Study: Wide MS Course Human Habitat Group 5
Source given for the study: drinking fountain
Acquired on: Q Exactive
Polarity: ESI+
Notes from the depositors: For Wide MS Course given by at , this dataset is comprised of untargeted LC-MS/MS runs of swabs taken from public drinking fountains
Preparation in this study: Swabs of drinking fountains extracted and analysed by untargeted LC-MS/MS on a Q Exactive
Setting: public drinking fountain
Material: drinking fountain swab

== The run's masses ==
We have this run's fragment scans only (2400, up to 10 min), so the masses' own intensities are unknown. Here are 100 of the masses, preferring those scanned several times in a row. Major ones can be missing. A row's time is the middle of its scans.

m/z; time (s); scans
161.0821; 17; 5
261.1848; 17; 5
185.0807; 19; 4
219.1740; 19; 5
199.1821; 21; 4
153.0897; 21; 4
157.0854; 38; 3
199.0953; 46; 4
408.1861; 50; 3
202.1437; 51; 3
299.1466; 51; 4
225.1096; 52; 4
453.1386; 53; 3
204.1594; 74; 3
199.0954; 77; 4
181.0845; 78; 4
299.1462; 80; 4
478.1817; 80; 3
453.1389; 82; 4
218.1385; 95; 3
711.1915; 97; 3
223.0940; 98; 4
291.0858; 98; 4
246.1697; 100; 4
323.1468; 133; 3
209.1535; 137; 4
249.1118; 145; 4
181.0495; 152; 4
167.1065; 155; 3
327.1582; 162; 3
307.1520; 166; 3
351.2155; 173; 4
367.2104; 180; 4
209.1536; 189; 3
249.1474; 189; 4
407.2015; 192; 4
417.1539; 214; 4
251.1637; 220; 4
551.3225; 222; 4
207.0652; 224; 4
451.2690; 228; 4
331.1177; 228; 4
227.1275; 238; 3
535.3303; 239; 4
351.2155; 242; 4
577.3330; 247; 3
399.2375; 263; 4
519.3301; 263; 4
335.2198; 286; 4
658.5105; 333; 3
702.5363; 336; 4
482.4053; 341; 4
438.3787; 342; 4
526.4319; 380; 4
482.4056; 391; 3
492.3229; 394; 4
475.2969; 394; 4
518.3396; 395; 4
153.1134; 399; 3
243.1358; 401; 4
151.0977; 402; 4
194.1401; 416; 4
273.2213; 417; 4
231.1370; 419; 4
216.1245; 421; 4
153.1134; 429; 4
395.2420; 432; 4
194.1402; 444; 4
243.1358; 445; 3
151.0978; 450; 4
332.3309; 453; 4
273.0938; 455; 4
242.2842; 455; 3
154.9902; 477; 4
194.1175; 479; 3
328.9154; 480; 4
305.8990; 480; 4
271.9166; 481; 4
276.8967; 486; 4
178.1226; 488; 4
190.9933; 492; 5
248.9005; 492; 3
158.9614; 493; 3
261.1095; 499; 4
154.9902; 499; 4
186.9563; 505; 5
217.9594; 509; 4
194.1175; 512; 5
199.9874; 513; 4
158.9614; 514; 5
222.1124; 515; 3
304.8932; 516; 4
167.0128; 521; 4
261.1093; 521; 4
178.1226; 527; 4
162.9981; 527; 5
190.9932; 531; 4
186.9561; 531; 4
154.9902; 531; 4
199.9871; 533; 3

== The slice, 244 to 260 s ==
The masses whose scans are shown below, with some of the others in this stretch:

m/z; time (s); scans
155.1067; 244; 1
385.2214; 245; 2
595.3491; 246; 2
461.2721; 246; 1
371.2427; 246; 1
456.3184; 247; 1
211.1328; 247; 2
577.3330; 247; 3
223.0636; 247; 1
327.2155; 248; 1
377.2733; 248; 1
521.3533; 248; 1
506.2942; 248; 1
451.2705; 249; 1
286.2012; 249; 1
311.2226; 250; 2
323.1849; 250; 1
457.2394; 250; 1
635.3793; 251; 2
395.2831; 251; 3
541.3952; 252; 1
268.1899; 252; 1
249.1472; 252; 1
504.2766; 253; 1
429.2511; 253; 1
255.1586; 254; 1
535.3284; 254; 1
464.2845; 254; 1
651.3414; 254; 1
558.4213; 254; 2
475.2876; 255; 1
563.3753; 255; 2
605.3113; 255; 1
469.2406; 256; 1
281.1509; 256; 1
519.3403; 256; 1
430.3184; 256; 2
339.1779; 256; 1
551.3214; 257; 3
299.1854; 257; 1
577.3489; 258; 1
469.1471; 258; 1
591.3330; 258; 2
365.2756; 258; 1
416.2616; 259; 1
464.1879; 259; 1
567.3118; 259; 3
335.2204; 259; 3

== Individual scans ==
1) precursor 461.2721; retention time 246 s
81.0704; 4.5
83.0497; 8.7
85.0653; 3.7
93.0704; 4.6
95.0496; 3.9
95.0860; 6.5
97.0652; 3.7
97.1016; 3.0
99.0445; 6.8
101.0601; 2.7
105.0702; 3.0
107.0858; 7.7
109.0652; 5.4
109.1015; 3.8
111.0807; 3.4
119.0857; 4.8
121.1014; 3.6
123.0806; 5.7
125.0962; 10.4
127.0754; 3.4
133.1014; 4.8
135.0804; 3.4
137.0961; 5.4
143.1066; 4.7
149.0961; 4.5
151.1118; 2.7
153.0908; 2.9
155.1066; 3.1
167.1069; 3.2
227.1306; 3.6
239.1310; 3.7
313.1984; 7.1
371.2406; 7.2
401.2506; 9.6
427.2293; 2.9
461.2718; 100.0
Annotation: Tentative formulas, best first: C27H41O4S+, score 0.20. Neutral losses: C2H4O2 to 401.2506. By mass alone: 155.1066 C9H15O2+, 151.1118 C10H15O+, 143.1066 C8H15O2+, 137.0961 C9H13O+, 133.1014 C10H13+, 127.0754 C7H11O2+, 119.0857 C9H11+, 111.0807 C7H11O+, 109.1015 C8H13+, 109.0652 C7H9O+, 107.0858 C8H11+, 105.0702 C8H9+, 101.0601 C5H9O2+, 99.0445 C5H7O2+, 97.1016 C7H13+, 97.0652 C6H9O+, 95.0860 C7H11+, 95.0496 C6H7O+, 93.0704 C7H9+, 85.0653 C5H9O+, 83.0497 C5H7O+, 81.0704 C6H9+.

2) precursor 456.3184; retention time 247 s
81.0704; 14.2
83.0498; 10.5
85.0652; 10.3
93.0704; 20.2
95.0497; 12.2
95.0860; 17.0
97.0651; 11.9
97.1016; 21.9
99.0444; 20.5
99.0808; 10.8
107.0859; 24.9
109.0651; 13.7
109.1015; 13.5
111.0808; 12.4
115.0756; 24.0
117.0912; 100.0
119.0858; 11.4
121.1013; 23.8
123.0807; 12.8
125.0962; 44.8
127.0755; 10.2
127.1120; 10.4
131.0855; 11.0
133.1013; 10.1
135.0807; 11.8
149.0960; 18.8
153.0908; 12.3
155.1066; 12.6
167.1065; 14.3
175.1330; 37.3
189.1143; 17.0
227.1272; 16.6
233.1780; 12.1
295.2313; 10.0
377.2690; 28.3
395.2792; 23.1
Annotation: By mass alone: 155.1066 C9H15O2+, 133.1013 C10H13+, 131.0855 C10H11+, 127.1120 C8H15O+, 127.0755 C7H11O2+, 119.0858 C9H11+, 117.0912 C6H13O2+, 115.0756 C6H11O2+, 111.0808 C7H11O+, 109.1015 C8H13+, 109.0651 C7H9O+, 107.0859 C8H11+, 99.0808 C6H11O+, 99.0444 C5H7O2+, 97.1016 C7H13+, 97.0651 C6H9O+, 95.0860 C7H11+, 95.0497 C6H7O+, 93.0704 C7H9+, 85.0652 C5H9O+, 83.0498 C5H7O+, 81.0704 C6H9+.

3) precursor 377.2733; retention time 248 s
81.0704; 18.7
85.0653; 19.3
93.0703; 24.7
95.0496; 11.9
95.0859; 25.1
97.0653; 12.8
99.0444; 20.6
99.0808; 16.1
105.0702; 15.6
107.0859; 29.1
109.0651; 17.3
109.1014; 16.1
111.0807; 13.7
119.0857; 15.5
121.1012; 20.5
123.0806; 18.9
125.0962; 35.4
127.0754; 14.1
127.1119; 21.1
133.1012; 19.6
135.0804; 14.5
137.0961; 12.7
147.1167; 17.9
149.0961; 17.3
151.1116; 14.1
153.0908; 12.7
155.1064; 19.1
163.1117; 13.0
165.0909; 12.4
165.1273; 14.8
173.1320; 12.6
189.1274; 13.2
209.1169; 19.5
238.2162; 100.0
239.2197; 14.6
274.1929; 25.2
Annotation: By mass alone: 173.1320 C13H17+, 165.1273 C11H17O+, 163.1117 C11H15O+, 147.1167 C11H15+, 137.0961 C9H13O+, 133.1012 C10H13+, 127.1119 C8H15O+, 127.0754 C7H11O2+, 119.0857 C9H11+, 111.0807 C7H11O+, 109.1014 C8H13+, 109.0651 C7H9O+, 107.0859 C8H11+, 105.0702 C8H9+, 99.0808 C6H11O+, 99.0444 C5H7O2+, 97.0653 C6H9O+, 95.0859 C7H11+, 95.0496 C6H7O+, 93.0703 C7H9+, 85.0653 C5H9O+, 81.0704 C6H9+.

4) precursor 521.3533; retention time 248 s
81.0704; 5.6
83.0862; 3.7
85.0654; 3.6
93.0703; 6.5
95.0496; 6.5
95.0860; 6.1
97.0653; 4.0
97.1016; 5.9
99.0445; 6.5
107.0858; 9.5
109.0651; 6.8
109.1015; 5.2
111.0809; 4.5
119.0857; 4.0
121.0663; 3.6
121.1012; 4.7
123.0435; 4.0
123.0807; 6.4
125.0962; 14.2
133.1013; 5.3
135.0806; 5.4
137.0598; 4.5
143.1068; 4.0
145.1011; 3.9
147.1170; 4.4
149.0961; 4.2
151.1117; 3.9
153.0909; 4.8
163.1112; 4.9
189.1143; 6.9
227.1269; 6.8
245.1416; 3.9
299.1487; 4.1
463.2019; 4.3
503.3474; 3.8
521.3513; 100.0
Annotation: By mass alone: 151.1117 C10H15O+, 147.1170 C11H15+, 145.1011 C11H13+, 143.1068 C8H15O2+, 133.1013 C10H13+, 119.0857 C9H11+, 111.0809 C7H11O+, 109.1015 C8H13+, 109.0651 C7H9O+, 107.0858 C8H11+, 99.0445 C5H7O2+, 97.1016 C7H13+, 97.0653 C6H9O+, 95.0860 C7H11+, 95.0496 C6H7O+, 93.0703 C7H9+, 85.0654 C5H9O+, 83.0862 C6H11+, 81.0704 C6H9+.

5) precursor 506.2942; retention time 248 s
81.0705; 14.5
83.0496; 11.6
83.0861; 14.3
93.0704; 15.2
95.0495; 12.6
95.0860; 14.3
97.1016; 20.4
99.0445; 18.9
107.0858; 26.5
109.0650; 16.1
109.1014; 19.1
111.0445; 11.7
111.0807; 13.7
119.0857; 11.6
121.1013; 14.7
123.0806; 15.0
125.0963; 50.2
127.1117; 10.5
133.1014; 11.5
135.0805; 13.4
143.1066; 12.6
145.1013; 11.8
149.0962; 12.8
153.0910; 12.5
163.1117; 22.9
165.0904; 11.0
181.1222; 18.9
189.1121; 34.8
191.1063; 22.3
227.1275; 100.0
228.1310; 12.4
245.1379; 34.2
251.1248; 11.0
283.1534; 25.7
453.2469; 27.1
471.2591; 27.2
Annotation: C24H44NO10+; most likely C24H40O10 as [M+NH4]+. No structure assigned.
Peaks: 471.2591: C24H39O9+ loss of H2O + NH3; 453.2469: C24H37O8+ loss of 2 H2O + NH3; 283.1534: C15H23O5+; 245.1379: C12H21O5+; 227.1275: C12H19O4+; 191.1063: C12H15O2+; 189.1121: C9H17O4+; 181.1222: C11H17O2+; 165.0904: C10H13O2+; 163.1117: C11H15O+; 153.0910: C9H13O2+; 145.1013: C11H13+; 143.1066: C8H15O2+; 133.1014: C10H13+; 127.1117: C8H15O+; 119.0857: C9H11+; 111.0807: C7H11O+; 111.0445: C6H7O2+; 109.1014: C8H13+; 109.0650: C7H9O+; 107.0858: C8H11+; 99.0445: C5H7O2+; 97.1016: C7H13+; 95.0860: C7H11+; 95.0495: C6H7O+; 93.0704: C7H9+; 83.0861: C6H11+; 83.0496: C5H7O+; 81.0705: C6H9+

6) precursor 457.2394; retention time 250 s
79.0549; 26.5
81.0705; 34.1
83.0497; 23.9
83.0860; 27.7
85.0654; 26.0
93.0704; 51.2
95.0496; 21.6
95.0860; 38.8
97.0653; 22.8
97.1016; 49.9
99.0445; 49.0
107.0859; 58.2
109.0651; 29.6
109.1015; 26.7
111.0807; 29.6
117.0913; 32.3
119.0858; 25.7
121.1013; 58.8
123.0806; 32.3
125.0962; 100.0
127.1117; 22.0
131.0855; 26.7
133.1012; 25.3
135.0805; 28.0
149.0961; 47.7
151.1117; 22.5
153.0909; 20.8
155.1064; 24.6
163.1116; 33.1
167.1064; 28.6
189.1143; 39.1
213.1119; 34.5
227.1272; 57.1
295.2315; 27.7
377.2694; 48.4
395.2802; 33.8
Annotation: Tentative formulas, best first: C18H37N2O11+, score 0.33. By mass alone: 151.1117 C10H15O+, 133.1012 C10H13+, 131.0855 C10H11+, 127.1117 C8H15O+, 119.0858 C9H11+, 117.0913 C6H13O2+, 111.0807 C7H11O+, 109.1015 C8H13+, 109.0651 C7H9O+, 107.0859 C8H11+, 99.0445 C5H7O2+, 97.1016 C7H13+, 97.0653 C6H9O+, 95.0860 C7H11+, 95.0496 C6H7O+, 93.0704 C7H9+, 85.0654 C5H9O+, 83.0860 C6H11+, 83.0497 C5H7O+, 81.0705 C6H9+, 79.0549 C6H7+.

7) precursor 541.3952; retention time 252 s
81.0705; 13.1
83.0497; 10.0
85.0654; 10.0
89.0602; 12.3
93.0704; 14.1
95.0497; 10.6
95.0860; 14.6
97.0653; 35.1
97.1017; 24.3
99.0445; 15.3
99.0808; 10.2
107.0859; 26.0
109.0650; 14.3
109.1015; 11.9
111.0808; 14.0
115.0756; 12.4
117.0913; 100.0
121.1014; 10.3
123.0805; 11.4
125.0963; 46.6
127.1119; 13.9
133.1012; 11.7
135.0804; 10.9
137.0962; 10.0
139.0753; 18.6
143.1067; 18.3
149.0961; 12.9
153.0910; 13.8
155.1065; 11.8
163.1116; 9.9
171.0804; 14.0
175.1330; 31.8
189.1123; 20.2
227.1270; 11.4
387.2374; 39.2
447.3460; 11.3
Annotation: [M+H]+ of C27H56O10; best candidate, uncertain: PPG (9), CC(O)COC(C)COC(C)COC(C)COC(C)COC(C)COC(C)COC(C)COC(C)CO. A better scan would help confirm this.
Candidates for C27H56O10 [M+H]+, with the chance of each: PPG (9), CC(O)COC(C)COC(C)COC(C)COC(C)COC(C)COC(C)COC(C)COC(C)CO: 58%; not listed: 42%
Peaks: 227.1270: C12H19O4+; 189.1123: C9H17O4+; 175.1330: C9H19O3+; 171.0804: C12H11O+; 163.1116: C11H15O+; 155.1065: C9H15O2+; 153.0910: C9H13O2+; 143.1067: C8H15O2+; 139.0753: C8H11O2+; 137.0962: C9H13O+; 133.1012: C10H13+; 127.1119: C8H15O+; 117.0913: C6H13O2+; 115.0756: C6H11O2+; 111.0808: C7H11O+; 109.1015: C8H13+; 109.0650: C7H9O+; 107.0859: C8H11+; 99.0808: C6H11O+; 99.0445: C5H7O2+; 97.1017: C7H13+; 97.0653: C6H9O+; 95.0860: C7H11+; 95.0497: C6H7O+; 93.0704: C7H9+; 89.0602: C4H9O2+; 85.0654: C5H9O+; 83.0497: C5H7O+; 81.0705: C6H9+

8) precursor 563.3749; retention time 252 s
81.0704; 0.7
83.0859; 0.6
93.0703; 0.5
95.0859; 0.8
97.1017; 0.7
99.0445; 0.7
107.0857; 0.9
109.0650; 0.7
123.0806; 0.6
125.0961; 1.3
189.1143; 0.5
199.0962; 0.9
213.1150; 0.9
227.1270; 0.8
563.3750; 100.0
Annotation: Comes out with scan 7, and together they fit one molecule, C27H56O10, as [M+H]+ there and [M+Na]+ here. [M+Na]+ of C27H56O10; best candidate, uncertain: PPG (9), CC(O)COC(C)COC(C)COC(C)COC(C)COC(C)COC(C)COC(C)COC(C)CO. Another ion of the same compound would help confirm this.
Peaks: 563.3750: C27H56NaO10+ (precursor); 227.1270: C12H19O4+; 199.0962: C10H15O4+; 109.0650: C7H9O+; 107.0857: C8H11+; 99.0445: C5H7O2+; 97.1017: C7H13+; 95.0859: C7H11+; 93.0703: C7H9+; 83.0859: C6H11+; 81.0704: C6H9+

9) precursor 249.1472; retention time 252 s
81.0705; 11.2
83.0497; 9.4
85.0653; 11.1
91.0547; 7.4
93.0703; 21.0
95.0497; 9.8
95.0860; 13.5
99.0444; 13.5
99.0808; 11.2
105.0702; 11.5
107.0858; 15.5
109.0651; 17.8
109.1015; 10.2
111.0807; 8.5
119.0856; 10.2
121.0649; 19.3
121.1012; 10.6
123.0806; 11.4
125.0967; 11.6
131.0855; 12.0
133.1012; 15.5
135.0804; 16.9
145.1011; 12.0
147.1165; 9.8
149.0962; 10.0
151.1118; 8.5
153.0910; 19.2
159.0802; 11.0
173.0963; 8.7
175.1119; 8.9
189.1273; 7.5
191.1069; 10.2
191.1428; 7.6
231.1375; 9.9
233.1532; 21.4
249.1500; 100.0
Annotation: Best ion formula, uncertain: C15H21O3+. A better scan would help confirm this.
Peaks: 249.1500: C15H21O3+ (precursor); 231.1375: C15H19O2+ loss of H2O; 191.1428: C13H19O+ loss of C2H2O2; 191.1069: C12H15O2+ loss of C3H6O; 189.1273: C13H17O+ loss of C2H4O2; 175.1119: C12H15O+ loss of C3H6O2; 173.0963: C12H13O+ loss of C3H8O2; 159.0802: C11H11O+ loss of C4H10O2; 153.0910: C9H13O2+ loss of C6H8O; 151.1118: C10H15O+ loss of C5H6O2; 147.1165: C11H15+; 145.1011: C11H13+; 133.1012: C10H13+; 131.0855: C10H11+; 121.0649: C8H9O+; 119.0856: C9H11+; 111.0807: C7H11O+; 109.1015: C8H13+; 109.0651: C7H9O+; 107.0858: C8H11+; 105.0702: C8H9+; 99.0808: C6H11O+; 99.0444: C5H7O2+; 95.0860: C7H11+; 95.0497: C6H7O+; 93.0703: C7H9+; 91.0547: C7H7+; 85.0653: C5H9O+; 83.0497: C5H7O+; 81.0705: C6H9+

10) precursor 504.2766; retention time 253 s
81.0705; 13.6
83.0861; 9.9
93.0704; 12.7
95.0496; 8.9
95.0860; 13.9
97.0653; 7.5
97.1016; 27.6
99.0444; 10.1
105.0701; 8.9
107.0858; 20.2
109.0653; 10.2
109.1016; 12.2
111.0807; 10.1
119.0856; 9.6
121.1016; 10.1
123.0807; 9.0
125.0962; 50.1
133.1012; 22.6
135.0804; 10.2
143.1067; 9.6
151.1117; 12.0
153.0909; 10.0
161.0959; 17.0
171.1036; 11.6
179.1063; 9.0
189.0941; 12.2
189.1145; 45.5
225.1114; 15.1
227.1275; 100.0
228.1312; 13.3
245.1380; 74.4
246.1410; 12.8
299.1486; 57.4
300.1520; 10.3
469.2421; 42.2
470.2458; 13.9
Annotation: By mass alone: 151.1117 C10H15O+, 143.1067 C8H15O2+, 133.1012 C10H13+, 119.0856 C9H11+, 111.0807 C7H11O+, 109.1016 C8H13+, 109.0653 C7H9O+, 107.0858 C8H11+, 105.0701 C8H9+, 99.0444 C5H7O2+, 97.1016 C7H13+, 97.0653 C6H9O+, 95.0860 C7H11+, 95.0496 C6H7O+, 93.0704 C7H9+, 83.0861 C6H11+, 81.0705 C6H9+.

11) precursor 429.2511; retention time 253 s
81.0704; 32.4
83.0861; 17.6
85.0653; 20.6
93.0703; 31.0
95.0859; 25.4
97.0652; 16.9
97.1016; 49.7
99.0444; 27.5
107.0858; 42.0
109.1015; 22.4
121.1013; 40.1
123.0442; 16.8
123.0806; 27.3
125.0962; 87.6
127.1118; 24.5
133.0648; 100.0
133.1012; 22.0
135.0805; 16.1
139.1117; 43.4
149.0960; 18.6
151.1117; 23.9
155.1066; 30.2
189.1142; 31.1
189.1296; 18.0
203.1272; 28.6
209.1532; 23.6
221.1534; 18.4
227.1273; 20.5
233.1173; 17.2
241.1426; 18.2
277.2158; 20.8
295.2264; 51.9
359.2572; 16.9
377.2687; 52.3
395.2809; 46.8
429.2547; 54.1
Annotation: By mass alone: 155.1066 C9H15O2+, 151.1117 C10H15O+, 139.1117 C9H15O+, 133.1012 C10H13+, 127.1118 C8H15O+, 123.0442 C7H7O2+, 109.1015 C8H13+, 107.0858 C8H11+, 99.0444 C5H7O2+, 97.1016 C7H13+, 97.0652 C6H9O+, 95.0859 C7H11+, 93.0703 C7H9+, 85.0653 C5H9O+, 83.0861 C6H11+, 81.0704 C6H9+.

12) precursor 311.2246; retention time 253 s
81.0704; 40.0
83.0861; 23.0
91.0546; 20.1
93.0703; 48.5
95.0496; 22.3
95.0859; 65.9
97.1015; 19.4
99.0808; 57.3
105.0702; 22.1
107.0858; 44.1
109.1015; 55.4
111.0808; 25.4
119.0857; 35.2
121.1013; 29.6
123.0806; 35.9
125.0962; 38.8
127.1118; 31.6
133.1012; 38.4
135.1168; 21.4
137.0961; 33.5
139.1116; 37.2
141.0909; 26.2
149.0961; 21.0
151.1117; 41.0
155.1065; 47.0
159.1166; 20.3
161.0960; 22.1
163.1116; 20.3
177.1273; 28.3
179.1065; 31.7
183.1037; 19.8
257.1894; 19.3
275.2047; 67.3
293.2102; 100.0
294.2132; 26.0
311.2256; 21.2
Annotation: Neutral losses: 2 H2O to 275.2047. By mass alone: 135.1168 C10H15+, 133.1012 C10H13+, 119.0857 C9H11+, 111.0808 C7H11O+, 109.1015 C8H13+, 107.0858 C8H11+, 105.0702 C8H9+, 99.0808 C6H11O+, 97.1015 C7H13+, 95.0859 C7H11+, 95.0496 C6H7O+, 93.0703 C7H9+, 91.0546 C7H7+, 83.0861 C6H11+, 81.0704 C6H9+.

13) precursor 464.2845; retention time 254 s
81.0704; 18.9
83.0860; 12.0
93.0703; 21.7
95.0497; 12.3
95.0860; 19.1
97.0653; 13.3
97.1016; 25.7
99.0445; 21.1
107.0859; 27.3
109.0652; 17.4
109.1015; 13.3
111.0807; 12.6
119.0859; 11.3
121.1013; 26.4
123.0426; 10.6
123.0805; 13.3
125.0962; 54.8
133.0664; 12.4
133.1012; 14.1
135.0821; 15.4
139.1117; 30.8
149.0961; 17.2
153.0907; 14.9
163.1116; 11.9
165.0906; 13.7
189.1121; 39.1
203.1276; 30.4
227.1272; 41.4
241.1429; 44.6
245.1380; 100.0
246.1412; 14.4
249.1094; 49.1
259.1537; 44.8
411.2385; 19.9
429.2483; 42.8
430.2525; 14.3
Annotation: Best ion formula, uncertain: C22H42NO9+.
Peaks: 429.2483: C22H37O8+ loss of H2O + NH3; 411.2385: C22H35O7+ loss of 2 H2O + NH3; 259.1537: C13H23O5+; 245.1380: C12H21O5+; 241.1429: C13H21O4+; 227.1272: C12H19O4+; 203.1276: C10H19O4+; 189.1121: C9H17O4+; 165.0906: C10H13O2+; 163.1116: C11H15O+; 153.0907: C9H13O2+; 139.1117: C9H15O+; 133.1012: C10H13+; 119.0859: C9H11+; 111.0807: C7H11O+; 109.1015: C8H13+; 109.0652: C7H9O+; 107.0859: C8H11+; 99.0445: C5H7O2+; 97.1016: C7H13+; 97.0653: C6H9O+; 95.0860: C7H11+; 95.0497: C6H7O+; 93.0703: C7H9+; 83.0860: C6H11+; 81.0704: C6H9+

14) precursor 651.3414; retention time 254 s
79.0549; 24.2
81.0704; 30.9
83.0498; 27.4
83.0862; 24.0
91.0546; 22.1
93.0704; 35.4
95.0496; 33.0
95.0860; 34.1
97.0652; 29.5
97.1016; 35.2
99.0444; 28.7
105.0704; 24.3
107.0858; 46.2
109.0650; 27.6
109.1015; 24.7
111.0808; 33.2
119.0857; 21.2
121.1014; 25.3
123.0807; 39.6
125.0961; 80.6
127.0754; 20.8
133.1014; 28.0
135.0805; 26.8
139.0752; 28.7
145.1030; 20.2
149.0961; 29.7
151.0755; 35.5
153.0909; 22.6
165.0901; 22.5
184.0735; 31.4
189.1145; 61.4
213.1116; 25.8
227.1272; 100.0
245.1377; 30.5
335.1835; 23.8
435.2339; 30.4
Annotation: Tentative formulas, best first: C40H47N2O6+, score 0.08. By mass alone: 133.1014 C10H13+, 127.0754 C7H11O2+, 119.0857 C9H11+, 111.0808 C7H11O+, 109.1015 C8H13+, 109.0650 C7H9O+, 107.0858 C8H11+, 105.0704 C8H9+, 99.0444 C5H7O2+, 97.1016 C7H13+, 97.0652 C6H9O+, 95.0860 C7H11+, 95.0496 C6H7O+, 93.0704 C7H9+, 91.0546 C7H7+, 83.0862 C6H11+, 83.0498 C5H7O+, 81.0704 C6H9+, 79.0549 C6H7+.

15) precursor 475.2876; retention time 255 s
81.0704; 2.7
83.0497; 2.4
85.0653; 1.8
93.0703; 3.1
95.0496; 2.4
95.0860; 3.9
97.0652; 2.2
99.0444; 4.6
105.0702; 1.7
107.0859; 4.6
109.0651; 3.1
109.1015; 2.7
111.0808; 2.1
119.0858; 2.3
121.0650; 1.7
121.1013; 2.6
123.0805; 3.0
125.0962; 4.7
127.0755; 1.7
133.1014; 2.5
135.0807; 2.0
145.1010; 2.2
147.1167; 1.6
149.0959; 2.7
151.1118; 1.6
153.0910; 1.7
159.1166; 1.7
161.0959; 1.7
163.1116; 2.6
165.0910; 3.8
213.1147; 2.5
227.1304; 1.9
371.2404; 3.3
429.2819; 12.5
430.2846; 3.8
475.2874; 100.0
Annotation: Best ion formula, uncertain: C22H44NaO9+. Another ion of the same compound would help confirm this.
Peaks: 475.2874: C22H44NaO9+ (precursor); 429.2819: C21H42NaO7+ loss of CH2O2; 371.2404: C18H36NaO6+; 165.0910: C10H13O2+; 163.1116: C11H15O+; 161.0959: C11H13O+; 159.1166: C12H15+; 153.0910: C9H13O2+; 151.1118: C10H15O+; 147.1167: C11H15+; 145.1010: C11H13+; 133.1014: C10H13+; 127.0755: C7H11O2+; 121.0650: C8H9O+; 119.0858: C9H11+; 111.0808: C7H11O+; 109.1015: C8H13+; 109.0651: C7H9O+; 107.0859: C8H11+; 105.0702: C8H9+; 99.0444: C5H7O2+; 97.0652: C6H9O+; 95.0860: C7H11+; 95.0496: C6H7O+; 93.0703: C7H9+; 85.0653: C5H9O+; 83.0497: C5H7O+; 81.0704: C6H9+

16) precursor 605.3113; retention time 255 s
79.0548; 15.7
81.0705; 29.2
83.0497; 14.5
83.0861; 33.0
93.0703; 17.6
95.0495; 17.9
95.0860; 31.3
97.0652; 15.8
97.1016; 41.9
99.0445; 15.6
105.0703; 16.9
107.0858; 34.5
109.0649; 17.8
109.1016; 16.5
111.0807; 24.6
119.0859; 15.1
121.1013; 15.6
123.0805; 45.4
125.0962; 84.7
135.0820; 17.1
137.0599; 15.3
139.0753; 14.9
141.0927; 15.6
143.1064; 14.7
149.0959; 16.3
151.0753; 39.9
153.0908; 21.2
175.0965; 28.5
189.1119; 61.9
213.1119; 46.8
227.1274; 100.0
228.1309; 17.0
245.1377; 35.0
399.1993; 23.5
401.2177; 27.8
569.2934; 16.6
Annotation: Tentative formulas, best first: C36H45O8+, score 0.58. The first would be C36H44O8 as [M+H]+. If C36H45O8+: assigned product ions: 401.2177 C20H33O8+, 245.1377 C12H21O5+, 227.1274 C12H19O4+, 213.1119 C11H17O4+, 189.1119 C9H17O4+, 175.0965 C8H15O4+, 153.0908 C9H13O2+, 151.0753 C9H11O2+, 143.1064 C8H15O2+, 139.0753 C8H11O2+, 137.0599 C8H9O2+, 119.0859 C9H11+, 111.0807 C7H11O+, 109.1016 C8H13+, 109.0649 C7H9O+, 107.0858 C8H11+, 105.0703 C8H9+, 99.0445 C5H7O2+, 97.1016 C7H13+, 97.0652 C6H9O+, 95.0860 C7H11+, 95.0495 C6H7O+, 93.0703 C7H9+, 83.0861 C6H11+, 83.0497 C5H7O+, 81.0705 C6H9+, 79.0548 C6H7+.

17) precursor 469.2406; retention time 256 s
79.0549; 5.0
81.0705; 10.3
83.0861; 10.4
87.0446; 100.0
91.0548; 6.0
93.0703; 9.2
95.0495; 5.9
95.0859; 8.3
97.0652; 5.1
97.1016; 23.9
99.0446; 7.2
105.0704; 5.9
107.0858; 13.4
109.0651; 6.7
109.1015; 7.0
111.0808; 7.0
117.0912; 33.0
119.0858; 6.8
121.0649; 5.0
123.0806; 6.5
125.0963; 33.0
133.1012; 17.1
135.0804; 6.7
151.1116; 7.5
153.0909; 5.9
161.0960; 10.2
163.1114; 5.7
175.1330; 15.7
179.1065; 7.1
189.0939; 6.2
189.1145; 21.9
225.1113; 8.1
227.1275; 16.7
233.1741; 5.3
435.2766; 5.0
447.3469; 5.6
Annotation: Tentative formulas, best first: C22H38NaO9+, score 0.18; C24H37O9+, score 0.13. By mass alone: 151.1116 C10H15O+, 133.1012 C10H13+, 121.0649 C8H9O+, 119.0858 C9H11+, 117.0912 C6H13O2+, 111.0808 C7H11O+, 109.1015 C8H13+, 109.0651 C7H9O+, 107.0858 C8H11+, 105.0704 C8H9+, 99.0446 C5H7O2+, 97.1016 C7H13+, 97.0652 C6H9O+, 95.0859 C7H11+, 95.0495 C6H7O+, 93.0703 C7H9+, 91.0548 C7H7+, 87.0446 C4H7O2+, 83.0861 C6H11+, 81.0705 C6H9+, 79.0549 C6H7+.

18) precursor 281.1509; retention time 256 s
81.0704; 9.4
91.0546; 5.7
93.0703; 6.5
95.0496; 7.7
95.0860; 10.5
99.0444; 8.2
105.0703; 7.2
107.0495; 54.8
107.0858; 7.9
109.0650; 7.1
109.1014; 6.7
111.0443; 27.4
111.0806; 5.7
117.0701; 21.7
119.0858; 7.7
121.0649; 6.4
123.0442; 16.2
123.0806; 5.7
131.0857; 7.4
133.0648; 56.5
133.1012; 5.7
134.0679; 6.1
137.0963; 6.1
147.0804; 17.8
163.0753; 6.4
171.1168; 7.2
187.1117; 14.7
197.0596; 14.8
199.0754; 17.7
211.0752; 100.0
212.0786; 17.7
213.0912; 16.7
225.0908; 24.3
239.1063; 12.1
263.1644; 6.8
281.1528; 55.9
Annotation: By mass alone: 171.1168 C13H15+, 137.0963 C9H13O+, 133.1012 C10H13+, 131.0857 C10H11+, 123.0442 C7H7O2+, 121.0649 C8H9O+, 119.0858 C9H11+, 117.0701 C9H9+, 111.0806 C7H11O+, 111.0443 C6H7O2+, 109.1014 C8H13+, 109.0650 C7H9O+, 107.0858 C8H11+, 107.0495 C7H7O+, 105.0703 C8H9+, 99.0444 C5H7O2+, 95.0860 C7H11+, 95.0496 C6H7O+, 93.0703 C7H9+, 91.0546 C7H7+, 81.0704 C6H9+.

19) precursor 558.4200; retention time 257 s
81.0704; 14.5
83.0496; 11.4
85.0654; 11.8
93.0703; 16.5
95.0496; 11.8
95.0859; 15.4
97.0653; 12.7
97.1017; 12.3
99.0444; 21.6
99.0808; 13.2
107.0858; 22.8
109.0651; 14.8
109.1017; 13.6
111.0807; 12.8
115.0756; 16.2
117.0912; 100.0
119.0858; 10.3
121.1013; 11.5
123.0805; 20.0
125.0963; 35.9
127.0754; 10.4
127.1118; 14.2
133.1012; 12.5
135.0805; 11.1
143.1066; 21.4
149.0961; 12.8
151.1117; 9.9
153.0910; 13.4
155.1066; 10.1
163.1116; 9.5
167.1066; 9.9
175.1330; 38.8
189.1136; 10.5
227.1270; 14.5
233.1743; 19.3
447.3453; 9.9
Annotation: Elutes with scan 7, and the two masses fit one molecule, C27H56O10, as [M+H]+ there and [M+NH4]+ here. Likely PPG (9), CC(O)COC(C)COC(C)COC(C)COC(C)COC(C)COC(C)COC(C)COC(C)CO (C27H56O10, [M+NH4]+).
Candidates for C27H56O10 [M+NH4]+, with the chance of each: PPG (9), CC(O)COC(C)COC(C)COC(C)COC(C)COC(C)COC(C)COC(C)COC(C)CO: 80%; not listed: 20%
Peaks: 233.1743: C12H25O4+; 227.1270: C12H19O4+; 175.1330: C9H19O3+; 167.1066: C10H15O2+; 163.1116: C11H15O+; 155.1066: C9H15O2+; 153.0910: C9H13O2+; 151.1117: C10H15O+; 143.1066: C8H15O2+; 133.1012: C10H13+; 127.1118: C8H15O+; 127.0754: C7H11O2+; 119.0858: C9H11+; 117.0912: C6H13O2+; 115.0756: C6H11O2+; 111.0807: C7H11O+; 109.1017: C8H13+; 109.0651: C7H9O+; 107.0858: C8H11+; 99.0808: C6H11O+; 99.0444: C5H7O2+; 97.1017: C7H13+; 97.0653: C6H9O+; 95.0859: C7H11+; 95.0496: C6H7O+; 93.0703: C7H9+; 85.0654: C5H9O+; 83.0496: C5H7O+; 81.0704: C6H9+

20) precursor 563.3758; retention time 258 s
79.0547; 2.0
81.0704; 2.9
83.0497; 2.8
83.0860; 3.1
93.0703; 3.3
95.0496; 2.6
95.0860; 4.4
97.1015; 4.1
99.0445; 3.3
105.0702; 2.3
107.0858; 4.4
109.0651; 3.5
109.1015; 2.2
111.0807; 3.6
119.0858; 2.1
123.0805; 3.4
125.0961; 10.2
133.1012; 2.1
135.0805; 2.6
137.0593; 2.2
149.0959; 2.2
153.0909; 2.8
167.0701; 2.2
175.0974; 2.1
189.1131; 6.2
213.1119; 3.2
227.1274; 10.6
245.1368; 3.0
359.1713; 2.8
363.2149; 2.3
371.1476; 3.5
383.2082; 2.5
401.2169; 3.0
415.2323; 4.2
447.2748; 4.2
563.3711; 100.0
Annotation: Appears at about the same time as scan 19, and the two masses fit one molecule, C27H56O10, as [M+NH4]+ there and [M+Na]+ here. Without that clue: By mass alone: 133.1012 C10H13+, 119.0858 C9H11+, 111.0807 C7H11O+, 109.1015 C8H13+, 109.0651 C7H9O+, 107.0858 C8H11+, 105.0702 C8H9+, 99.0445 C5H7O2+, 97.1015 C7H13+, 95.0860 C7H11+, 95.0496 C6H7O+, 93.0703 C7H9+, 83.0860 C6H11+, 83.0497 C5H7O+, 81.0704 C6H9+, 79.0547 C6H7+.

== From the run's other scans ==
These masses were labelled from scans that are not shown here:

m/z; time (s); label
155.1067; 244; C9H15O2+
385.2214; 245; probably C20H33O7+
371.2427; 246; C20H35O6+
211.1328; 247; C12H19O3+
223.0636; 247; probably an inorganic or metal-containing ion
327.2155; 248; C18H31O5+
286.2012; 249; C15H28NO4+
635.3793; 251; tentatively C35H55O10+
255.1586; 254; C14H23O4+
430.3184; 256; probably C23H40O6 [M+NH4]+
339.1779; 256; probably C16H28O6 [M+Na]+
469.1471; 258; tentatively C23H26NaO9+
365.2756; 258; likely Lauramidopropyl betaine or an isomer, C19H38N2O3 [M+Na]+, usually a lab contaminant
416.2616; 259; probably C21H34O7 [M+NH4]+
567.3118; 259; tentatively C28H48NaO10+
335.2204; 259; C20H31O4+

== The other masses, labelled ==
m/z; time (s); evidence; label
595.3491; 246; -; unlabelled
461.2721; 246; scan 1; unlabelled
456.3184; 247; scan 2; unlabelled
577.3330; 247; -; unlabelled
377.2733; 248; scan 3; unlabelled
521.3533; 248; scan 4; unlabelled
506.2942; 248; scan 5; probably C24H40O10 [M+NH4]+
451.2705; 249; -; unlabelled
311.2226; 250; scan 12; unlabelled
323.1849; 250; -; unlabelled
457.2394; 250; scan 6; unlabelled
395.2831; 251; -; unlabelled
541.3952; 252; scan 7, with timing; probably [M+H]+ of the molecule that gives 558.4213 (likely PPG (9)), usually a lab contaminant
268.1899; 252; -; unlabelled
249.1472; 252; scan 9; tentatively C15H21O3+
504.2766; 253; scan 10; unlabelled
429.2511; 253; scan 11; unlabelled
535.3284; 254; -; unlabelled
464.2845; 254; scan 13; tentatively C22H42NO9+
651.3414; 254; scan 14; unlabelled
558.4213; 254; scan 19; likely PPG (9), C27H56O10 [M+NH4]+, usually a lab contaminant
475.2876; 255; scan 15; tentatively C22H44NaO9+
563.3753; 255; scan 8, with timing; probably [M+Na]+ of the molecule that gives 558.4213 (likely PPG (9)), usually a lab contaminant
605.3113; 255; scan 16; unlabelled
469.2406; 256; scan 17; unlabelled
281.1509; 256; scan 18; unlabelled
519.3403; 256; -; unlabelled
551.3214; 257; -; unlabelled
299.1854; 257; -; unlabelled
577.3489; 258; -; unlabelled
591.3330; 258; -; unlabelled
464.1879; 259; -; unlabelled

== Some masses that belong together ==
- At 254 s, 3 masses probably come from one molecule, likely PPG (9) (C27H56O10), usually a lab contaminant: 558.4213 [M+NH4]+, 541.3952 [M+H]+ and 563.3753 [M+Na]+.